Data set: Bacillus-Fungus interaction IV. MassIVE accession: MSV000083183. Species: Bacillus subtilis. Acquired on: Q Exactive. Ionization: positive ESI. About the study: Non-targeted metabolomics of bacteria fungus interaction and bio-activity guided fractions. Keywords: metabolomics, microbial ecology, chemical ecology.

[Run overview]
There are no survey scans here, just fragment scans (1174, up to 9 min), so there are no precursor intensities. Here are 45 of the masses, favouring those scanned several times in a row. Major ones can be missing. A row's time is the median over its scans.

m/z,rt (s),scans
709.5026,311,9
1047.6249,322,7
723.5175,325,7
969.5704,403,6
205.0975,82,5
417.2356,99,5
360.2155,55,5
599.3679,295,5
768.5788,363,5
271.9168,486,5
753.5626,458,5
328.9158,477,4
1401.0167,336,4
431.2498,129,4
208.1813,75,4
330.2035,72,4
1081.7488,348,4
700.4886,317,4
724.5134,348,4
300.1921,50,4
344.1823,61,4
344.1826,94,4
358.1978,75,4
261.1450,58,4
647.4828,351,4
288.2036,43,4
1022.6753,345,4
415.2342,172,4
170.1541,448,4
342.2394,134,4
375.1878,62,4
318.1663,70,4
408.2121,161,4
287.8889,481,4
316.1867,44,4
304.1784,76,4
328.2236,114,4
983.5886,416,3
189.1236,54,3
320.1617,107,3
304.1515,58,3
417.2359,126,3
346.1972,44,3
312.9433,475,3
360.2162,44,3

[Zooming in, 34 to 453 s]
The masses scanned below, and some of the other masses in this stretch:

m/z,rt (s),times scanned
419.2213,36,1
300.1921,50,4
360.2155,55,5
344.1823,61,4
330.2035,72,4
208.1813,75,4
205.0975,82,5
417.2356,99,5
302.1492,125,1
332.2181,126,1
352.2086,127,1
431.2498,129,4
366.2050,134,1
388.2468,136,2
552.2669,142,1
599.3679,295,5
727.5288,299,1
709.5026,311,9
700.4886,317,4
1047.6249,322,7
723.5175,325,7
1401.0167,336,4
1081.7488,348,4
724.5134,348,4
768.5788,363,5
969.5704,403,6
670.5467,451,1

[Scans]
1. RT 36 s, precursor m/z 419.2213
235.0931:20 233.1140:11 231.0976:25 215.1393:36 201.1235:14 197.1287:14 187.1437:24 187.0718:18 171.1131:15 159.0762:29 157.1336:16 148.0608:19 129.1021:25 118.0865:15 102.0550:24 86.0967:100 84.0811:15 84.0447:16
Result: Ranked ion formulas (unconfirmed): C19H35N2O6S+ 0.80. The first would be C19H34N2O6S as [M+H]+. If C19H35N2O6S+: assigned ions: 235.0931 C8H15N2O6+, 233.1140 C9H17N2O5+, 231.0976 C9H15N2O5+, 215.1393 C10H19N2O3+, 201.1235 C9H17N2O3+, 197.1287 C10H17N2O2+, 187.1437 C9H19N2O2+, 187.0718 C7H11N2O4+, 171.1131 C8H15N2O2+, 159.0762 C6H11N2O3+, 157.1336 C8H17N2O+, 148.0608 C5H10NO4+, 129.1021 C6H13N2O+, 118.0865 C5H12NO2+, 102.0550 C4H8NO2+, 86.0967 C5H12N+, 84.0811 C5H10N+, 84.0447 C4H6NO+.

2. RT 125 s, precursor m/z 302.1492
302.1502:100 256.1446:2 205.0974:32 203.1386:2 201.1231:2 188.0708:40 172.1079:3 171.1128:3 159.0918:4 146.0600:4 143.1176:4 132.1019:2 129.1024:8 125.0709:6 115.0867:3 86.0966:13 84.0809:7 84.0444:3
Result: The ion is C16H20N3O3+. (p = 0.93). Class: Carboxylic acids and derivatives. May be an in-source fragment.
Assigned peaks: 84.0444 C4H6NO+ | 84.0809 C5H10N+ | 86.0966 C5H12N+ | 115.0867 C5H11N2O+ | 125.0709 C6H9N2O+ | 129.1024 C6H13N2O+ | 132.1019 C6H14NO2+ | 143.1176 C7H15N2O+ | 146.0600 C9H8NO+ | 159.0918 C10H11N2+ | 171.1128 C8H15N2O2+ | 172.1079 C7H14N3O2+ | 188.0708 C11H10NO2+ | 205.0974 C11H13N2O2+ (loss of C5H7NO) | 256.1446 C15H18N3O+ (loss of CH2O2) | 302.1502 C16H20N3O3+ (precursor)

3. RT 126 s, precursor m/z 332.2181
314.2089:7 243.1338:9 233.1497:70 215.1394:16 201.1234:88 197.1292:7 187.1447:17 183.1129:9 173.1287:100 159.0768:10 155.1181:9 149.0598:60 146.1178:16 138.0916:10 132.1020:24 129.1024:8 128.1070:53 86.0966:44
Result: C15H30N3O5+; most likely C15H29N3O5 as [M+H]+. No structure assigned. (p = 0.98). Class: Polypeptides.
Ranked candidates for C15H29N3O5 [M+H]+: Val-Thr-Ile, CCC(C)C(NC(=O)C(NC(=O)C(N)C(C)C)C(C)O)C(=O)O 8% | Val-Thr-Leu, CC(C)CC(NC(=O)C(NC(=O)C(N)C(C)C)C(C)O)C(=O)O 6% | none of these 86%
Assigned peaks: 86.0966 C5H12N+ | 128.1070 C7H14NO+ | 129.1024 C6H13N2O+ | 132.1020 C6H14NO2+ | 138.0916 C8H12NO+ | 146.1178 C7H16NO2+ | 149.0598 C9H9O2+ | 155.1181 C8H15N2O+ | 159.0768 C6H11N2O3+ | 173.1287 C8H17N2O2+ | 183.1129 C9H15N2O2+ | 187.1447 C9H19N2O2+ | 197.1292 C10H17N2O2+ | 201.1234 C9H17N2O3+ | 215.1394 C10H19N2O3+ | 233.1497 C10H21N2O4+ (loss of C5H9NO) | 243.1338 C11H19N2O4+ (loss of C4H11NO) | 314.2089 C15H28N3O4+ (loss of H2O)

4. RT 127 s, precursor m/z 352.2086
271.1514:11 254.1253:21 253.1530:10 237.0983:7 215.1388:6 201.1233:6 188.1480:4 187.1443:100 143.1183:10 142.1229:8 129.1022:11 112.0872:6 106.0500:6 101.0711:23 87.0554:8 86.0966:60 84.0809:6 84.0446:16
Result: Fragments with one fitting formula: 143.1183 C7H15N2O+, 142.1229 C8H16NO+, 129.1022 C6H13N2O+, 112.0872 C5H10N3+, 106.0500 C3H8NO3+, 101.0711 C4H9N2O+, 87.0554 C3H7N2O+, 86.0966 C5H12N+, 84.0809 C5H10N+, 84.0446 C4H6NO+. Commonly read as 86.0966 (leucine or isoleucine immonium), 84.0446 (glutamate or glutamine fragment), though other structures fit.

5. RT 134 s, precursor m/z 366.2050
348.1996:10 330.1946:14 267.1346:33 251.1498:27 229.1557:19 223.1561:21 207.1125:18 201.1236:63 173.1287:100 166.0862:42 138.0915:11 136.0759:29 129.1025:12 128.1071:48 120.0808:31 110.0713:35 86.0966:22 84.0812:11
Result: C18H28N3O5+; most likely C18H27N3O5 as [M+H]+. No structure assigned. (p = 0.97). Class: Polypeptides.
Ranked candidates for C18H27N3O5 [M+H]+: Val-Thr-Phe, CC(C)C(N)C(=O)NC(C(=O)NC(Cc1ccccc1)C(=O)O)C(C)O 44% | none of these 56%
Assigned peaks: 84.0812 C5H10N+ | 86.0966 C5H12N+ | 110.0713 C5H8N3+ | 120.0808 C8H10N+ | 128.1071 C7H14NO+ | 129.1025 C6H13N2O+ | 136.0759 C8H10NO+ | 138.0915 C8H12NO+ | 166.0862 C9H12NO2+ | 173.1287 C8H17N2O2+ | 201.1236 C9H17N2O3+ | 207.1125 C11H15N2O2+ | 223.1561 C13H21NO2+• | 229.1557 C11H21N2O3+ | 267.1346 C13H19N2O4+ (loss of C5H9NO)

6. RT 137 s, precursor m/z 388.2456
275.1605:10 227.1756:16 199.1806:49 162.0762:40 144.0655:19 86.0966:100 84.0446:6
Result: C18H34N3O6+; most likely C18H33N3O6 as [M+H]+. No structure assigned. (p = 1.00).
Assigned peaks: 84.0446 C4H6NO+ | 86.0966 C5H12N+ | 144.0655 C6H10NO3+ | 162.0762 C6H12NO4+ | 199.1806 C11H23N2O+ | 227.1756 C12H23N2O2+ | 275.1605 C12H23N2O5+

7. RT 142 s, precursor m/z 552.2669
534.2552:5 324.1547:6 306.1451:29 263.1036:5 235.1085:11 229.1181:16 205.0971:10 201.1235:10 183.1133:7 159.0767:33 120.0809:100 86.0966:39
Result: C25H38N5O9+; most likely C25H37N5O9 as [M+H]+. No structure assigned. (p = 0.95). Class: Polypeptides.
Assigned peaks: 86.0966 C5H12N+ | 120.0809 C8H10N+ | 159.0767 C6H11N2O3+ | 183.1133 C9H15N2O2+ | 201.1235 C9H17N2O3+ | 205.0971 C11H13N2O2+ | 229.1181 C10H17N2O4+ | 235.1085 C12H15N2O3+ | 263.1036 C13H15N2O4+ | 306.1451 C15H20N3O4+ | 324.1547 C15H22N3O5+ | 534.2552 C25H36N5O8+ (loss of H2O)

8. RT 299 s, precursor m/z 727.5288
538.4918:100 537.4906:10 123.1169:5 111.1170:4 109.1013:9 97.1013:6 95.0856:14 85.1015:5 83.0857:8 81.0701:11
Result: Fragments with one fitting formula: 123.1169 C9H15+, 109.1013 C8H13+, 97.1013 C7H13+, 95.0856 C7H11+, 85.1015 C6H13+, 83.0857 C6H11+, 81.0701 C6H9+.

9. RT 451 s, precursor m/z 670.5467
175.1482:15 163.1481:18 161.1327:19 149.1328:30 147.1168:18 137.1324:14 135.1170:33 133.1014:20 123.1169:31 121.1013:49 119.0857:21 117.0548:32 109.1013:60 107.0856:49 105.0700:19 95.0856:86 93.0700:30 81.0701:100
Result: Fragments with one fitting formula: 163.1481 C12H19+, 161.1327 C12H17+, 149.1328 C11H17+, 147.1168 C11H15+, 137.1324 C10H17+, 135.1170 C10H15+, 133.1014 C10H13+, 123.1169 C9H15+, 121.1013 C9H13+, 119.0857 C9H11+, 117.0548 C5H9O3+, 109.1013 C8H13+, 107.0856 C8H11+, 105.0700 C8H9+, 95.0856 C7H11+, 93.0700 C7H9+, 81.0701 C6H9+.

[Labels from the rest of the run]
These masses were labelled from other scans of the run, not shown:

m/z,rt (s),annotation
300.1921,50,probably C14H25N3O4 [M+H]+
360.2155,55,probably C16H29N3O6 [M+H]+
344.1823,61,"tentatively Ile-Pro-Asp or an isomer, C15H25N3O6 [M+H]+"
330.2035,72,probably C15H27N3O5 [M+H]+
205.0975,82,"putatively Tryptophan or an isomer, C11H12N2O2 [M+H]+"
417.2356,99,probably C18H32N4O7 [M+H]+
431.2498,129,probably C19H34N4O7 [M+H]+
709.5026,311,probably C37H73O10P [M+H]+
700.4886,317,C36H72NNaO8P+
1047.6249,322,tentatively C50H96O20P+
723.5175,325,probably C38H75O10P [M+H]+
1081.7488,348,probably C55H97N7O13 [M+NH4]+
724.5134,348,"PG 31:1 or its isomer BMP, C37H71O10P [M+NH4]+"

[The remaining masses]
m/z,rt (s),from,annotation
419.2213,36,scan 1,unknown
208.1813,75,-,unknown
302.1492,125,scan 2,C16H20N3O3+
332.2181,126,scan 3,probably C15H29N3O5 [M+H]+
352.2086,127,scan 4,unknown
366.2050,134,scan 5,probably C18H27N3O5 [M+H]+
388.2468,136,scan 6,probably C18H33N3O6 [M+H]+
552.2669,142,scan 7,probably C25H37N5O9 [M+H]+
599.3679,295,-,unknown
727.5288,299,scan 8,unknown
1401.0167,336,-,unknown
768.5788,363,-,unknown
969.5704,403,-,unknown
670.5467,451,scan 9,unknown